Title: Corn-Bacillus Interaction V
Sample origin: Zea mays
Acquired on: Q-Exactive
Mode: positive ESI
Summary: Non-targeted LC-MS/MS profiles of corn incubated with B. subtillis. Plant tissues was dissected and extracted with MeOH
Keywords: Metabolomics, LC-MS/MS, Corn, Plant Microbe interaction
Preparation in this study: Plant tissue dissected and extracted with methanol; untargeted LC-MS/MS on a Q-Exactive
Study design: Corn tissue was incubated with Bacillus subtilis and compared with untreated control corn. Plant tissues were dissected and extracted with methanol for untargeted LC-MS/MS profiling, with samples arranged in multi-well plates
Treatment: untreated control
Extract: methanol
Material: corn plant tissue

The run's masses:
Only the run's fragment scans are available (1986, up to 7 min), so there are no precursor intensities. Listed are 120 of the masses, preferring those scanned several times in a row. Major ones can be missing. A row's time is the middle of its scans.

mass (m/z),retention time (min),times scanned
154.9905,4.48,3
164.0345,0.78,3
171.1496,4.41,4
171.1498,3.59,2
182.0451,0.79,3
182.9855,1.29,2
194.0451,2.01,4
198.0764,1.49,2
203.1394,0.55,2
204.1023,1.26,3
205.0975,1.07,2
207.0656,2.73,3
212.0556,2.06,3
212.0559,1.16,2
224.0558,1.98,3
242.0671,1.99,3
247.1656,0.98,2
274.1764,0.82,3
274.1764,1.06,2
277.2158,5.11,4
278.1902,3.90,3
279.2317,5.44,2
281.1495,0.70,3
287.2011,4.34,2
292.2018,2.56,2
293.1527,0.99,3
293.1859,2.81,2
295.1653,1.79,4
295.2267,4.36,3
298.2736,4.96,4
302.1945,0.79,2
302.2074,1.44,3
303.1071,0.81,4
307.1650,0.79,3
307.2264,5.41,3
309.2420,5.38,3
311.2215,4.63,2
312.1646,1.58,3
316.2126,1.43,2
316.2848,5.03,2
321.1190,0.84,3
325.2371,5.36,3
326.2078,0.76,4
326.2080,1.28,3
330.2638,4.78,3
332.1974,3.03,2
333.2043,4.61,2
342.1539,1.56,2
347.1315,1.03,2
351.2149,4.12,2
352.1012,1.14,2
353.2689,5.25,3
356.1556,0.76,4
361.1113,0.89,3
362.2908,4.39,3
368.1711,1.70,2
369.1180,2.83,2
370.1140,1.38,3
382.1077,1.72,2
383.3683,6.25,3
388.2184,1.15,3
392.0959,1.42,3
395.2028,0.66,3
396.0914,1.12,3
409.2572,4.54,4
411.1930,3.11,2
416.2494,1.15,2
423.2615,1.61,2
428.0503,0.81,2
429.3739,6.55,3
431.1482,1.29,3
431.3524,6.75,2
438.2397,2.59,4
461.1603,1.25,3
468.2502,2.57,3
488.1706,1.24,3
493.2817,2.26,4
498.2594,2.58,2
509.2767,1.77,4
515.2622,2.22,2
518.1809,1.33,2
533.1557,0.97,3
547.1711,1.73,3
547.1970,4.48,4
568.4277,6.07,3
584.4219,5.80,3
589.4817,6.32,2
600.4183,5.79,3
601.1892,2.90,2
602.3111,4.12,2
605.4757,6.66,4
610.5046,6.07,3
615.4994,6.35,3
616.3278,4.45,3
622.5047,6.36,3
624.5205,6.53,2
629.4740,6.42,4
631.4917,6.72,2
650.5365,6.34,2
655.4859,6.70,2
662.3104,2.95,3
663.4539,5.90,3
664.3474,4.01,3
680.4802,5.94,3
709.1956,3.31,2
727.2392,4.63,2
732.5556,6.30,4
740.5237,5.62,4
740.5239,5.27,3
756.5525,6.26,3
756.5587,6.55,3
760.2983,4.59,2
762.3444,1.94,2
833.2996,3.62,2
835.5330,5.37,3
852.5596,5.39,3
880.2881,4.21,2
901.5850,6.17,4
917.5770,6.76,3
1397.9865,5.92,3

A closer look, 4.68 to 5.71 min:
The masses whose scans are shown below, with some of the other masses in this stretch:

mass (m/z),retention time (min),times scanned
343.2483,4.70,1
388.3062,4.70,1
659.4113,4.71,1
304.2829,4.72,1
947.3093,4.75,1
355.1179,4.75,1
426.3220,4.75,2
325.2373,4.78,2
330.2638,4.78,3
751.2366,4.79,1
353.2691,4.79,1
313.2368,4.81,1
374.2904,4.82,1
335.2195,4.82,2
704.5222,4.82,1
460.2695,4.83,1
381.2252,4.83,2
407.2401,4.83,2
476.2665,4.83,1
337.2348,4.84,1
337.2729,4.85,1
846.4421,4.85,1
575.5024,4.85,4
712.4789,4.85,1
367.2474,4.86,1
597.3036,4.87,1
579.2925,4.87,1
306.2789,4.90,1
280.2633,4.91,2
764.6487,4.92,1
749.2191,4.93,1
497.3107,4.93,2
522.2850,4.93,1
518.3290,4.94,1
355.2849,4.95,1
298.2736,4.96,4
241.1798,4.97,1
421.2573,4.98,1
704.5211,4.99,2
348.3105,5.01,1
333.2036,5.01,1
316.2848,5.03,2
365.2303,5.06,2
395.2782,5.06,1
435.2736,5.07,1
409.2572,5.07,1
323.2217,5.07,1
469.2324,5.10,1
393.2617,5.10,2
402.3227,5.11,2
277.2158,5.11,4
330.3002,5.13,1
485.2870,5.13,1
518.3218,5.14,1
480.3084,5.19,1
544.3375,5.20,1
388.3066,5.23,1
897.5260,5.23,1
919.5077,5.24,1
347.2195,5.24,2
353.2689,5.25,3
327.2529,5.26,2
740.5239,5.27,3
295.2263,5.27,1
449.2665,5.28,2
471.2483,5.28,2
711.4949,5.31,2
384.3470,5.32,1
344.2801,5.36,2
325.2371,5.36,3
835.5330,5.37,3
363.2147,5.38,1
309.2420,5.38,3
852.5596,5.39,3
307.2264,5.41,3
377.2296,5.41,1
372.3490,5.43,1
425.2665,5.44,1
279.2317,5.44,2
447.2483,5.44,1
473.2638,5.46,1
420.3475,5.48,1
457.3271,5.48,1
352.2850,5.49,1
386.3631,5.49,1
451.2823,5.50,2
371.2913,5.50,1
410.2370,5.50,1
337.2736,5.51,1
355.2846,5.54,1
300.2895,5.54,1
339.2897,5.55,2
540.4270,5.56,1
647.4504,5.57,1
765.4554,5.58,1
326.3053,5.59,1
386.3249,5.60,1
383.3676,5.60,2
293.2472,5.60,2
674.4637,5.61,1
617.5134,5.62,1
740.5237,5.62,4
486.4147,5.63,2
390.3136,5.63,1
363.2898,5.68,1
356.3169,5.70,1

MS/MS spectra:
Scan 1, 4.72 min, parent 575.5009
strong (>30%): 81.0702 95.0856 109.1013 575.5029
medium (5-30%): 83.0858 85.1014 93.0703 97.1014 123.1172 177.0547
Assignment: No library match. Candidate ion formulas, none certain: C37H67O4+, score 0.16. By mass alone: 123.1172 C9H15+, 109.1013 C8H13+, 97.1014 C7H13+, 95.0856 C7H11+, 93.0703 C7H9+, 85.1014 C6H13+, 83.0858 C6H11+, 81.0702 C6H9+.

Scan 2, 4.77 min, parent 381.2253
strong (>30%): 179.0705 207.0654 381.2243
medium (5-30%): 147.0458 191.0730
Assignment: Tentative composition C19H34NaO6+. Another ion of the same compound would help confirm this.

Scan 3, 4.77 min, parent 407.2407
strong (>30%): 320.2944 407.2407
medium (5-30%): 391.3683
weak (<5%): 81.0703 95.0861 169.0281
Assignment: Tentative composition C21H36NaO6+. This scan alone may not settle the call.

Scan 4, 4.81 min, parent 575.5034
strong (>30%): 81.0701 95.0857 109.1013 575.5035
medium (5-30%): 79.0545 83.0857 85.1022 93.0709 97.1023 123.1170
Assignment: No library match. Candidate ion formulas, none certain: C37H67O4+, score 0.59. Top candidate: [M+H]+ of C37H66O4. Assuming C37H67O4+: peaks explained: 123.1170 C9H15+, 109.1013 C8H13+, 95.0857 C7H11+, 93.0709 C7H9+, 85.1022 C6H13+, 83.0857 C6H11+, 81.0701 C6H9+, 79.0545 C6H7+.

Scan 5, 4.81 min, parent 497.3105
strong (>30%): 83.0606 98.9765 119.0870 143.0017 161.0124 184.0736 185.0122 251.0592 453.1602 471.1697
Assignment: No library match. Formula: undetermined. By mass alone: 83.0606 C4H7N2+.

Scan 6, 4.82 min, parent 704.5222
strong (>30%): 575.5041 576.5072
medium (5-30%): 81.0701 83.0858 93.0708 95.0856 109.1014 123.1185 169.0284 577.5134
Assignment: C38H75NO8P+; most likely C38H71O8P as [M+NH4]+. No structure assigned. Confidence 0.97. Likely class: Glycerophospholipids.
Peak assignments:
- 575.5041: C37H67O4+
- 109.1014: C8H13+
- 95.0856: C7H11+
- 93.0708: C7H9+
- 83.0858: C6H11+
- 81.0701: C6H9+

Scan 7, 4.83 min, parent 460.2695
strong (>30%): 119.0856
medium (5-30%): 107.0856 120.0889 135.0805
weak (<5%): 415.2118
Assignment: C26H38NO6+; most likely C26H34O6 as [M+NH4]+. No structure assigned. This scan alone may not settle the call. Confidence 0.72.
Peak assignments:
- 415.2118: C24H31O6+ loss of C2H7N
- 135.0805: C9H11O+
- 119.0856: C9H11+
- 107.0856: C8H11+

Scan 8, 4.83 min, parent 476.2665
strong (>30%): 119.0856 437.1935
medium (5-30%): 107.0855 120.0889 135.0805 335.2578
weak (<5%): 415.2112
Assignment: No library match. Formula: undetermined. By mass alone: 119.0856 C9H11+, 107.0855 C8H11+.

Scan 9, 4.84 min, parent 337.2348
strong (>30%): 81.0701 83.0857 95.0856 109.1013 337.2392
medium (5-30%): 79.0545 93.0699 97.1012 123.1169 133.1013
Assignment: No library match. Formula: undetermined. By mass alone: 133.1013 C10H13+, 123.1169 C9H15+, 109.1013 C8H13+, 97.1012 C7H13+, 95.0856 C7H11+, 93.0699 C7H9+, 83.0857 C6H11+, 81.0701 C6H9+, 79.0545 C6H7+.

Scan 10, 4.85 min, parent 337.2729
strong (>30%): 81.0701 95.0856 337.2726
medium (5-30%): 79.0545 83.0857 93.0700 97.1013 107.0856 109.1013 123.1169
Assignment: A weak lead: MG 18:2, C21H38O4, [M+H-H2O]+. Confidence 0.58.
Peak assignments:
- 337.2726: C21H37O3+ precursor
- 123.1169: C9H15+
- 109.1013: C8H13+
- 107.0856: C8H11+
- 97.1013: C7H13+
- 95.0856: C7H11+
- 93.0700: C7H9+
- 83.0857: C6H11+
- 81.0701: C6H9+
- 79.0545: C6H7+

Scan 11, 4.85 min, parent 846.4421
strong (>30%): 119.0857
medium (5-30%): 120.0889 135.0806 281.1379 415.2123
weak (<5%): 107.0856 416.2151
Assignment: Tentative composition C48H64NO12+. Another ion of the same compound would help confirm this. Confidence 0.76.
Peak assignments:
- 415.2123: C24H31O6+
- 281.1379: C15H21O5+
- 135.0806: C9H11O+
- 119.0857: C9H11+
- 107.0856: C8H11+

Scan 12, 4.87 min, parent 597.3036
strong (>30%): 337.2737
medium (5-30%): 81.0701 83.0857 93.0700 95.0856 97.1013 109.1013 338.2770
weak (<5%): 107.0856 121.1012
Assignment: A weak lead: LPI 18:2, C27H49O12P, [M+H]+. Confidence 0.65.
Peak assignments:
- 337.2737: C21H37O3+
- 121.1012: C9H13+
- 109.1013: C8H13+
- 107.0856: C8H11+
- 97.1013: C7H13+
- 95.0856: C7H11+
- 93.0700: C7H9+
- 83.0857: C6H11+
- 81.0701: C6H9+

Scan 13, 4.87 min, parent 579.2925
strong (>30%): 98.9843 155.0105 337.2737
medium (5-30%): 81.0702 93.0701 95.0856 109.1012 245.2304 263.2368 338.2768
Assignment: Appears at about the same time as scan 12, and together they fit one molecule, C27H49O12P, as [M+H]+ there and [M+H-H2O]+ here. The ion is then C27H48O11P+.
Peak assignments:
- 337.2737: C21H37O3+
- 263.2368: C18H31O+
- 155.0105: C3H8O5P+
- 109.1012: C8H13+
- 98.9843: H4O4P+
- 95.0856: C7H11+
- 93.0701: C7H9+
- 81.0702: C6H9+

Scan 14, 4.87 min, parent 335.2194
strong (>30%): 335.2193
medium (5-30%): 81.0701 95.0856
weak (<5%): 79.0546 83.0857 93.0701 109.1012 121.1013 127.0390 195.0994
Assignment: C18H32NaO4+; most likely C18H32O4 as [M+Na]+. No structure assigned. Confidence 0.88.
Peak assignments:
- 335.2193: C18H32NaO4+ precursor
- 195.0994: C9H16NaO3+
- 127.0390: C6H7O3+
- 121.1013: C9H13+
- 109.1012: C8H13+
- 95.0856: C7H11+
- 93.0701: C7H9+
- 83.0857: C6H11+
- 81.0701: C6H9+
- 79.0546: C6H7+

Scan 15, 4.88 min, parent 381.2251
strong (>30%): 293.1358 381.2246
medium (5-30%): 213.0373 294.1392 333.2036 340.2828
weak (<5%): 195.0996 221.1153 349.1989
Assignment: Tentative composition C19H34NaO6+. Another ion of the same compound would help confirm this. Confidence 0.63.
Peak assignments:
- 381.2246: C19H34NaO6+ precursor
- 349.1989: C18H30NaO5+ loss of CH4O
- 333.2036: C18H30NaO4+ loss of CH4O2
- 293.1358: C14H22NaO5+ loss of C5H12O
- 221.1153: C11H18NaO3+
- 213.0373: C7H10NaO6+
- 195.0996: C9H16NaO3+

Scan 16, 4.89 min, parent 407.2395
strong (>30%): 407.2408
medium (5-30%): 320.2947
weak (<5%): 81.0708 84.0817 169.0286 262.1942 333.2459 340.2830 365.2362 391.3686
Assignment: Tentative composition C21H36NaO6+. This scan alone may not settle the call.

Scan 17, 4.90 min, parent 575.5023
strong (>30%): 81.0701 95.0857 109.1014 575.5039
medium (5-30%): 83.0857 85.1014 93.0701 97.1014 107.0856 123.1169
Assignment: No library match. Candidate ion formulas, none certain: C37H67O4+, score 0.61. Assuming C37H67O4+: fragment formulas: 123.1169 C9H15+, 109.1014 C8H13+, 107.0856 C8H11+, 97.1014 C7H13+, 95.0857 C7H11+, 93.0701 C7H9+, 85.1014 C6H13+, 83.0857 C6H11+, 81.0701 C6H9+.

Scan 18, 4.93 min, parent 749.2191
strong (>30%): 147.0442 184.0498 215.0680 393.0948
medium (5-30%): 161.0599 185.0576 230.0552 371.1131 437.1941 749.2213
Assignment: C40H38NaO13+; most likely C40H38O13 as [M+Na]+. No structure assigned. Confidence 0.81.
Peak assignments:
- 749.2213: C40H38NaO13+ precursor
- 393.0948: C20H18NaO7+
- 371.1131: C20H19O7+
- 230.0552: C11H11NaO4+•
- 215.0680: C11H12NaO3+
- 185.0576: C10H10NaO2+
- 184.0498: C10H9NaO2+•
- 161.0599: C10H9O2+
- 147.0442: C9H7O2+

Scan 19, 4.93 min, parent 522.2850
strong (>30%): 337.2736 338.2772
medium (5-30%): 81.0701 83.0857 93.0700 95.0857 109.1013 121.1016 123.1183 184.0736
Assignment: Likely the lipid LPS 18:2 (C24H44NO9P, [M+H]+). Confidence 0.82.
Peak assignments:
- 337.2736: C21H37O3+
- 184.0736: C5H15NO4P+
- 121.1016: C9H13+
- 109.1013: C8H13+
- 95.0857: C7H11+
- 93.0700: C7H9+
- 83.0857: C6H11+
- 81.0701: C6H9+

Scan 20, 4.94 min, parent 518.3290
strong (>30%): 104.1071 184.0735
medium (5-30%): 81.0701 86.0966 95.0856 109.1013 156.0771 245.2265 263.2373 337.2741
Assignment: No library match. Formula: undetermined. By mass alone: 109.1013 C8H13+, 104.1071 C5H14NO+, 95.0856 C7H11+, 86.0966 C5H12N+, 81.0701 C6H9+. Often a marker: 104.1071 (choline); isomers are possible.

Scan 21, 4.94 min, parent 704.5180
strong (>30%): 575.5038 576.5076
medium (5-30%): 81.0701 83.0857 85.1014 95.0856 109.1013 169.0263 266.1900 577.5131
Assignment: C38H75NO8P+; most likely C38H71O8P as [M+NH4]+. No structure assigned. Confidence 0.96.
Peak assignments:
- 575.5038: C37H67O4+
- 266.1900: C19H24N+
- 169.0263: C4H10O5P+
- 109.1013: C8H13+
- 95.0856: C7H11+
- 85.1014: C6H13+
- 83.0857: C6H11+
- 81.0701: C6H9+

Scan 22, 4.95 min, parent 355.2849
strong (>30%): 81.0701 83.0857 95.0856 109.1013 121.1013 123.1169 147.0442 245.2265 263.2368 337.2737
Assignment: C21H39O4+; most likely C21H38O4 as [M+H]+. No structure assigned. Confidence 0.99. Likely class: Fatty Acyls.
Peak assignments:
- 337.2737: C21H37O3+ loss of H2O
- 263.2368: C18H31O+ loss of C3H8O3
- 245.2265: C18H29+
- 123.1169: C9H15+
- 121.1013: C9H13+
- 109.1013: C8H13+
- 95.0856: C7H11+
- 83.0857: C6H11+
- 81.0701: C6H9+

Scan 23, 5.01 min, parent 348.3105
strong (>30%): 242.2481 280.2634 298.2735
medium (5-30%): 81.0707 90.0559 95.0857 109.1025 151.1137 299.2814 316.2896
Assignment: Tentative composition C19H42NO4+. Confidence 0.63.
Peak assignments:
- 298.2735: C18H36NO2+
- 280.2634: C18H34NO+
- 242.2481: C15H32NO+
- 95.0857: C7H11+
- 90.0559: C3H8NO2+
- 81.0707: C6H9+

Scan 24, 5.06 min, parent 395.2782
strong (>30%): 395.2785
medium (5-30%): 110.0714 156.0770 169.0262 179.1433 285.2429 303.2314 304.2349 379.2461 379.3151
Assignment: C23H39O5+; most likely C23H38O5 as [M+H]+. No structure assigned. This scan alone may not settle the call. Confidence 0.79.
Peak assignments:
- 395.2785: C23H39O5+ precursor
- 379.2461: C22H35O5+ loss of CH4
- 303.2314: C20H31O2+ loss of C3H8O3
- 285.2429: C17H33O3+
- 179.1433: C12H19O+
Ranked candidates for C23H38O5 [M+H]+:
- 0.10 CCCCCc1oc(C=CCCCCCCC(=O)OCC(O)CO)c(C)c1C (in silico)
- 0.90 not listed

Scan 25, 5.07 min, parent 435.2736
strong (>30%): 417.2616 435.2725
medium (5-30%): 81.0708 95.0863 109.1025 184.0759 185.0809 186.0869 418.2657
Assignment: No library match. Candidate ion formulas, none certain: C24H36N4NaO2+, score 0.09. Mass differences fit H2O to 417.2616. By mass alone: 95.0863 C7H11+, 81.0708 C6H9+.

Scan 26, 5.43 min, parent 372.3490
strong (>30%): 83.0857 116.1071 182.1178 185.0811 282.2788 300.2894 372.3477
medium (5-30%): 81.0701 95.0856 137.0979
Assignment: C22H46NO3+; most likely C22H45NO3 as [M+H]+. No structure assigned. Confidence 0.78.
Peak assignments:
- 372.3477: C22H46NO3+ precursor
- 300.2894: C18H38NO2+ loss of C4H8O
- 282.2788: C18H36NO+ loss of C4H10O2
- 116.1071: C6H14NO+
- 95.0856: C7H11+
- 83.0857: C6H11+
- 81.0701: C6H9+

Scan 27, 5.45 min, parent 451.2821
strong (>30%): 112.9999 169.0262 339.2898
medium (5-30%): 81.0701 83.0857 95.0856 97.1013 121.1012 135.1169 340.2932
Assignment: Tentatively CCCCCCCCC=CCCCCCCCC(=O)OCC(O)COP(=O)(O)OC or a related isomer (C22H43O7P, [M+H]+). Confidence 0.63.
Peak assignments:
- 339.2898: C21H39O3+
- 169.0262: C4H10O5P+
- 135.1169: C10H15+
- 121.1012: C9H13+
- 112.9999: CH6O4P+
- 97.1013: C7H13+
- 95.0856: C7H11+
- 83.0857: C6H11+
- 81.0701: C6H9+

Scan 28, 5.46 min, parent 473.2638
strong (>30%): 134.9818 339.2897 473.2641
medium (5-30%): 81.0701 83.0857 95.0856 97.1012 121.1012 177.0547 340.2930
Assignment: Comes out with scan 27, and together they fit one molecule, C22H43O7P, as [M+H]+ there and [M+Na]+ here. Tentatively CCCCCCCCC=CCCCCCCCC(=O)OCC(O)COP(=O)(O)OC or a related isomer (C22H43O7P, [M+Na]+). Confidence 0.52. Likely class: Glycerophospholipids.
Peak assignments:
- 473.2641: C22H43NaO7P+ precursor
- 339.2897: C21H39O3+
- 177.0547: C10H9O3+
- 134.9818: CH5NaO4P+
- 121.1012: C9H13+
- 97.1012: C7H13+
- 95.0856: C7H11+
- 83.0857: C6H11+
- 81.0701: C6H9+
Ranked candidates for C22H43O7P [M+Na]+:
- 0.36 CCCCCCCCC=CCCCCCCCC(=O)OCC(O)COP(=O)(O)OC
- 0.16 CCCCCCCCC=CCCCCCCCC(=O)OC(CO)COP(=O)(O)OC
- 0.48 not listed

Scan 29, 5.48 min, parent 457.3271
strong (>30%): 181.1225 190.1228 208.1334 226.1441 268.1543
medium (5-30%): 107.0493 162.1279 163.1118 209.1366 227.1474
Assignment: Tentative composition C24H45N2O6+. Another ion of the same compound would help confirm this. Confidence 0.83.
Peak assignments:
- 268.1543: C14H22NO4+
- 226.1441: C12H20NO3+
- 208.1334: C12H18NO2+
- 190.1228: C12H16NO+
- 181.1225: C11H17O2+
- 163.1118: C11H15O+
- 162.1279: C11H16N+
- 107.0493: C7H7O+

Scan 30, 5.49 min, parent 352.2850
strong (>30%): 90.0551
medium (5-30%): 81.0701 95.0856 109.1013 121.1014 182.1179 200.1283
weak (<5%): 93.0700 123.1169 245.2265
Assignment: A weak lead: FA 18:2 amide of alanine, C21H37NO3, [M+H]+. Confidence 0.61.
Peak assignments:
- 245.2265: C18H29+
- 200.1283: C10H18NO3+
- 182.1179: C10H16NO2+
- 123.1169: C9H15+
- 121.1014: C9H13+
- 109.1013: C8H13+
- 95.0856: C7H11+
- 93.0700: C7H9+
- 90.0551: C3H8NO2+
- 81.0701: C6H9+

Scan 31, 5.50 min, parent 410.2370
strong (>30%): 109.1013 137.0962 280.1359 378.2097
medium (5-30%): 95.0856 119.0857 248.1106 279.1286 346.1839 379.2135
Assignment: C22H36NO4S+; most likely C22H35NO4S as [M+H]+. No structure assigned. Confidence 0.82.
Peak assignments:
- 378.2097: C21H32NO3S+ loss of CH4O
- 346.1839: C20H28NO2S+
- 280.1359: C15H22NO2S+
- 279.1286: C15H21NO2S+•
- 248.1106: C14H18NOS+
- 137.0962: C9H13O+
- 119.0857: C9H11+
- 109.1013: C8H13+
- 95.0856: C7H11+

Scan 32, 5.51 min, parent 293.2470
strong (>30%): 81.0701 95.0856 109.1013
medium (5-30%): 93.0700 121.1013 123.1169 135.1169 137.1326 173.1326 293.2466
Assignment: A weak lead: FA 18:3 methyl ester, C19H32O2, [M+H]+. Confidence 0.54.
Peak assignments:
- 293.2466: C19H33O2+ precursor
- 137.1326: C10H17+
- 135.1169: C10H15+
- 123.1169: C9H15+
- 121.1013: C9H13+
- 109.1013: C8H13+
- 95.0856: C7H11+
- 93.0700: C7H9+
- 81.0701: C6H9+

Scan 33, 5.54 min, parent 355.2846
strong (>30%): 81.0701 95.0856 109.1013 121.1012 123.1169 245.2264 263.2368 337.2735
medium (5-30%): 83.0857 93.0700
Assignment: C21H39O4+; most likely C21H38O4 as [M+H]+. No structure assigned. Confidence 0.95.
Peak assignments:
- 337.2735: C21H37O3+ loss of H2O
- 263.2368: C18H31O+ loss of C3H8O3
- 245.2264: C18H29+
- 123.1169: C9H15+
- 121.1012: C9H13+
- 109.1013: C8H13+
- 95.0856: C7H11+
- 93.0700: C7H9+
- 83.0857: C6H11+
- 81.0701: C6H9+

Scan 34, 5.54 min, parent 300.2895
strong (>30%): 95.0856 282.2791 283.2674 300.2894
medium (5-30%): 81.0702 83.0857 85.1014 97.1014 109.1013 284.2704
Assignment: Ion formula C18H38NO2+; adduct and structure open. Confidence 1.00. Likely class: Organonitrogen compounds.
Peak assignments:
- 300.2894: C18H38NO2+ precursor
- 282.2791: C18H36NO+ loss of H2O
- 109.1013: C8H13+
- 97.1014: C7H13+
- 95.0856: C7H11+
- 85.1014: C6H13+
- 83.0857: C6H11+
- 81.0702: C6H9+

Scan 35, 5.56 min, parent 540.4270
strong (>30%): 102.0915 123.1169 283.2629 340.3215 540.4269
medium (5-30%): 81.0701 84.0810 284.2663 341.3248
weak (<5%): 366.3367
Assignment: C31H58NO6+; most likely C31H57NO6 as [M+H]+. No structure assigned. Confidence 0.80.
Peak assignments:
- 540.4269: C31H58NO6+ precursor
- 366.3367: C23H44NO2+
- 340.3215: C21H42NO2+
- 283.2629: C18H35O2+
- 123.1169: C9H15+
- 102.0915: C5H12NO+
- 84.0810: C5H10N+
- 81.0701: C6H9+
Ranked candidates for C31H57NO6 [M+H]+:
- 0.23 CCCCCCCCCCCCCCCC(=O)OCCN1C(C)(C)CC(OC(=O)CCC(=O)O)CC1(C)C (in silico)
- 0.77 not listed

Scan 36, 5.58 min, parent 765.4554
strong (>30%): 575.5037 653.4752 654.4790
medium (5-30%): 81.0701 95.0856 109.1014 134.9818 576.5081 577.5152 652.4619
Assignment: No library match. Formula: undetermined. By mass alone: 109.1014 C8H13+, 95.0856 C7H11+, 81.0701 C6H9+.

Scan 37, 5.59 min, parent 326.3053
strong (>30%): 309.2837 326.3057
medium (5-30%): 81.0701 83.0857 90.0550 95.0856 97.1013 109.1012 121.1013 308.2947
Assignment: Ion formula C20H40NO2+; adduct and structure open. Confidence 1.00.
Peak assignments:
- 326.3057: C20H40NO2+ precursor
- 308.2947: C20H38NO+ loss of H2O
- 121.1013: C9H13+
- 109.1012: C8H13+
- 97.1013: C7H13+
- 95.0856: C7H11+
- 90.0550: C3H8NO2+
- 83.0857: C6H11+
- 81.0701: C6H9+

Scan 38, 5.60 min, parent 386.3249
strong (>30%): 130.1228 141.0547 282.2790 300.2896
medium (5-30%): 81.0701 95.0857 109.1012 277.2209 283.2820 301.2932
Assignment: Tentative composition C22H44NO4+. This scan alone may not settle the call. Confidence 0.77.
Peak assignments:
- 300.2896: C18H38NO2+ loss of C4H6O2
- 282.2790: C18H36NO+
- 141.0547: C7H9O3+
- 130.1228: C7H16NO+
- 109.1012: C8H13+
- 95.0857: C7H11+
- 81.0701: C6H9+

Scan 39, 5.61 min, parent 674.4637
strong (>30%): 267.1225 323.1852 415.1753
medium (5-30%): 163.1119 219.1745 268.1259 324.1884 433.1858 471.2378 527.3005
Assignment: [M+NH4]+ of C39H60O8, probably CC(C)(C)c1cc(CCC(=O)OCC(CO)(CO)COC(=O)CCc2cc(C(C)(C)C)c(O)c(C(C)(C)C)c2)cc(C(C)(C)C)c1O. Confidence 0.76. Likely class: Benzene and substituted derivatives.
Peak assignments:
- 433.1858: C23H29O8+
- 323.1852: C18H27O5+
- 267.1225: C14H19O5+
- 219.1745: C15H23O+
- 163.1119: C11H15O+
Ranked candidates for C39H60O8 [M+NH4]+:
- 0.76 CC(C)(C)c1cc(CCC(=O)OCC(CO)(CO)COC(=O)CCc2cc(C(C)(C)C)c(O)c(C(C)(C)C)c2)cc(C(C)(C)C)c1O
- 0.24 not listed

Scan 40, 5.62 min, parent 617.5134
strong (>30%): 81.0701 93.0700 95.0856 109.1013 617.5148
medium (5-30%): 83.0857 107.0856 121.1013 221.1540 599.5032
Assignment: Tentative composition C39H69O5+. Confidence 0.70.
Peak assignments:
- 617.5148: C39H69O5+ precursor
- 599.5032: C39H67O4+ loss of H2O
- 221.1540: C14H21O2+
- 121.1013: C9H13+
- 109.1013: C8H13+
- 107.0856: C8H11+
- 95.0856: C7H11+
- 93.0700: C7H9+
- 83.0857: C6H11+
- 81.0701: C6H9+

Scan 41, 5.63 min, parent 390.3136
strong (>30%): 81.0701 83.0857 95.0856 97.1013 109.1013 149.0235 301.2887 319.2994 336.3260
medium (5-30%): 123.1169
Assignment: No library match. Formula: undetermined. By mass alone: 123.1169 C9H15+, 109.1013 C8H13+, 97.1013 C7H13+, 95.0856 C7H11+, 83.0857 C6H11+, 81.0701 C6H9+.

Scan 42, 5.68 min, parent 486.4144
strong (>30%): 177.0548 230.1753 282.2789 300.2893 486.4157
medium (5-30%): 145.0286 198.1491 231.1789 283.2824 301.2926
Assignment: A weak lead: Cer 28:1;O4, C28H55NO5, [M+H]+. Confidence 0.52.
Peak assignments:
- 486.4157: C28H56NO5+ precursor
- 300.2893: C18H38NO2+
- 282.2789: C18H36NO+
- 230.1753: C12H24NO3+
- 198.1491: C11H20NO2+

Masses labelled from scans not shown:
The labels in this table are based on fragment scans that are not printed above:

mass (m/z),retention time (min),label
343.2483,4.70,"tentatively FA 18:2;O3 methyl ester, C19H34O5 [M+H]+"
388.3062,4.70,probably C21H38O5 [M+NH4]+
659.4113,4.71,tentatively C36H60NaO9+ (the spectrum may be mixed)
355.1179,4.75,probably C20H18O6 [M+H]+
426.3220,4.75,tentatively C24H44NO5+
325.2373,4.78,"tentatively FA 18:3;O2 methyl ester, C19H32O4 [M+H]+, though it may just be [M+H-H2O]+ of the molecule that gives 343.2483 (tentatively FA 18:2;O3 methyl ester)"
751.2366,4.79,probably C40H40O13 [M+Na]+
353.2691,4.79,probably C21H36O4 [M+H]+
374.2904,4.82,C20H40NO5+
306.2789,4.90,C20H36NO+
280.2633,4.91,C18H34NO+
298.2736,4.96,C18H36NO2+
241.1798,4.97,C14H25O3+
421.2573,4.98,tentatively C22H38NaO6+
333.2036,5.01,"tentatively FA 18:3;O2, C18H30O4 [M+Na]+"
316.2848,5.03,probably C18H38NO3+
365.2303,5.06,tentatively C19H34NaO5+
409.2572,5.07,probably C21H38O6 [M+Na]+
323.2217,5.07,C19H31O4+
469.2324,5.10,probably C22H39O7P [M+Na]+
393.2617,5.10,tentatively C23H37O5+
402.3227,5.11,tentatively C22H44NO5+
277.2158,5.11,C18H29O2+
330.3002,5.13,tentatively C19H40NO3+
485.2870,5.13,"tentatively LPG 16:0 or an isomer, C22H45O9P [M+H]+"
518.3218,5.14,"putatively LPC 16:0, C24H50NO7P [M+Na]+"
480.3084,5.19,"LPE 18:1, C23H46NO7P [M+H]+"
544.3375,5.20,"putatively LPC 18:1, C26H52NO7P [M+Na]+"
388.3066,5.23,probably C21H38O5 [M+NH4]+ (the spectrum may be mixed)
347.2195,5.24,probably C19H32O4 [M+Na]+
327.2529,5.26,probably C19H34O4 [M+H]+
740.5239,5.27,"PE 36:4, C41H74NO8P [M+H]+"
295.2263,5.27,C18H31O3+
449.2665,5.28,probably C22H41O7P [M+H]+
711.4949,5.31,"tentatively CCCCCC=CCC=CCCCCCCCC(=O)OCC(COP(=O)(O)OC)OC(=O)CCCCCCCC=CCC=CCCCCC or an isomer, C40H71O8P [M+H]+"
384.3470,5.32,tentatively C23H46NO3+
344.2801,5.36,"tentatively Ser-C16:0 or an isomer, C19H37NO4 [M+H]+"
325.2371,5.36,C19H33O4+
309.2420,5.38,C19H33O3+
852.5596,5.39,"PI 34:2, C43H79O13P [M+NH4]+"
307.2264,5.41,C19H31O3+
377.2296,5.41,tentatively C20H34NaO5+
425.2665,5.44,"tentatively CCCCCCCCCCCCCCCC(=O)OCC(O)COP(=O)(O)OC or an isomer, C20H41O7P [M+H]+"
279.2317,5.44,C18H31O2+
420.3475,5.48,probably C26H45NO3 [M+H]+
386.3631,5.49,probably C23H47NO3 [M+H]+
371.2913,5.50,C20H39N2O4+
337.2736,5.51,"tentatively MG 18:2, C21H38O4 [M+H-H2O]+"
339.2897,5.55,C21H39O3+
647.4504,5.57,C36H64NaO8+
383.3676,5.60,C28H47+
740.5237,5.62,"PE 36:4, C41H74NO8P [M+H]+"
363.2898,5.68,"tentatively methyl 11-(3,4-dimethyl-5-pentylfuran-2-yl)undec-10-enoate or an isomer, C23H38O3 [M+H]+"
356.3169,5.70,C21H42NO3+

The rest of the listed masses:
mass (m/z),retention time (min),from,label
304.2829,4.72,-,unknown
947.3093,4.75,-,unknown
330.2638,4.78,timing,probably [M+NH4]+ of the molecule that gives 335.2195 (C18H32O4)
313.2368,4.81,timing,probably [M+H]+ of the molecule that gives 335.2195 (C18H32O4)
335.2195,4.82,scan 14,probably C18H32O4 [M+Na]+
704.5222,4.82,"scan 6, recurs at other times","probably C38H71O8P [M+NH4]+ (perhaps background, or a peak's tail)"
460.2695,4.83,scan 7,probably C26H34O6 [M+NH4]+
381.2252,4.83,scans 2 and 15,tentatively C19H34NaO6+
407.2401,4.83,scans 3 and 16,tentatively C21H36NaO6+
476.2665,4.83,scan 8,unknown
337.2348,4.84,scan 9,unknown
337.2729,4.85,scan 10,"tentatively MG 18:2, C21H38O4 [M+H-H2O]+"
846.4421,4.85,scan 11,tentatively C48H64NO12+
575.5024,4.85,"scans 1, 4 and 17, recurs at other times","unknown (perhaps background, or a peak's tail)"
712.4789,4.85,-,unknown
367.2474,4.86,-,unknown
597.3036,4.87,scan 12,"tentatively LPI 18:2, C27H49O12P [M+H]+"
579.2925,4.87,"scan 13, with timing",probably [M+H-H2O]+ of the molecule that gives 597.3036 (tentatively LPI 18:2)
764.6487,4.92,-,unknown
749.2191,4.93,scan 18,probably C40H38O13 [M+Na]+
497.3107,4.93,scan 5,unknown
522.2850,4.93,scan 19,"likely LPS 18:2, C24H44NO9P [M+H]+"
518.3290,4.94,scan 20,unknown
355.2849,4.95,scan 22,probably C21H38O4 [M+H]+
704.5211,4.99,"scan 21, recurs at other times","probably C38H71O8P [M+NH4]+ (perhaps background, or a peak's tail)"
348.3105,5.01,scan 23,tentatively C19H42NO4+
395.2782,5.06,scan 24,probably C23H38O5 [M+H]+
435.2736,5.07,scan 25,unknown
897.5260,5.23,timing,probably [2M+H]+ of the molecule that gives 449.2665 (C22H41O7P)
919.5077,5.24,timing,probably [2M+Na]+ of the molecule that gives 449.2665 (C22H41O7P)
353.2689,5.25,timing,probably [M+H-H2O]+ of the molecule that gives 388.3066 (C21H38O5)
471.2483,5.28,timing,probably [M+Na]+ of the molecule that gives 449.2665 (C22H41O7P)
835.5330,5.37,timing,probably [M+H]+ of the molecule that gives 852.5596 (PI 34:2)
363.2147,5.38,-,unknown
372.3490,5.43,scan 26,probably C22H45NO3 [M+H]+
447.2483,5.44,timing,probably [M+Na]+ of the molecule that gives 425.2665 (tentatively CCCCCCCCCCCCCCCC(=O)OCC(O)COP(=O)(O)OC or an isomer)
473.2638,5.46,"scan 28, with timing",probably [M+Na]+ of the molecule that gives 451.2823 (tentatively CCCCCCCCC=CCCCCCCCC(=O)OCC(O)COP(=O)(O)OC or an isomer)
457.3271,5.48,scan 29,tentatively C24H45N2O6+
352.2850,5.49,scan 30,"tentatively FA 18:2 amide of alanine, C21H37NO3 [M+H]+"
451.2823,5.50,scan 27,"tentatively CCCCCCCCC=CCCCCCCCC(=O)OCC(O)COP(=O)(O)OC or an isomer, C22H43O7P [M+H]+"
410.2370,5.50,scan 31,probably C22H35NO4S [M+H]+
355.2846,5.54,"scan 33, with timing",probably [M+H]+ of the molecule that gives 337.2736 (tentatively MG 18:2)
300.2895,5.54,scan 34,C18H38NO2+
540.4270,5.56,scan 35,probably C31H57NO6 [M+H]+
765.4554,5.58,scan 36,unknown
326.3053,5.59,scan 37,C20H40NO2+
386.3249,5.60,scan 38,tentatively C22H44NO4+
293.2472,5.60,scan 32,"tentatively FA 18:3 methyl ester, C19H32O2 [M+H]+"
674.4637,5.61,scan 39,"likely CC(C)(C)c1cc(CCC(=O)OCC(CO)(CO)COC(=O)CCc2cc(C(C)(C)C)c(O)c(C(C)(C)C)c2)cc(C(C)(C)C)c1O, C39H60O8 [M+NH4]+, usually a lab contaminant"
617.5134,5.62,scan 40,tentatively C39H69O5+
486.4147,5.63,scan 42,"tentatively Cer 28:1;O4, C28H55NO5 [M+H]+"
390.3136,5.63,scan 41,unknown

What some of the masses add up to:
- At 4.82 min, 3 masses probably come from one molecule, C18H32O4: 335.2195 [M+Na]+, 313.2368 [M+H]+ and 330.2638 [M+NH4]+.
- At 4.87 min, 2 masses probably come from one molecule, tentatively LPI 18:2 (C27H49O12P): 597.3036 [M+H]+ and 579.2925 [M+H-H2O]+.
- At 5.23 min, 2 masses probably come from one molecule, C21H38O5: 388.3066 [M+NH4]+ and 353.2689 [M+H-H2O]+.
- At 5.28 min, 4 masses probably come from one molecule, C22H41O7P: 449.2665 [M+H]+, 471.2483 [M+Na]+, 897.5260 [2M+H]+ and 919.5077 [2M+Na]+.
- At 5.39 min, 2 masses probably come from one molecule, PI 34:2 (C43H79O13P): 852.5596 [M+NH4]+ and 835.5330 [M+H]+.
- At 5.44 min, 2 masses probably come from one molecule, tentatively CCCCCCCCCCCCCCCC(=O)OCC(O)COP(=O)(O)OC or an isomer (C20H41O7P): 425.2665 [M+H]+ and 447.2483 [M+Na]+.
- At 5.50 min, 2 masses probably come from one molecule, tentatively CCCCCCCCC=CCCCCCCCC(=O)OCC(O)COP(=O)(O)OC or an isomer (C22H43O7P): 451.2823 [M+H]+ and 473.2638 [M+Na]+.
- At 5.51 min, 2 masses probably come from one molecule, tentatively MG 18:2 (C21H38O4): 337.2736 [M+H-H2O]+ and 355.2846 [M+H]+.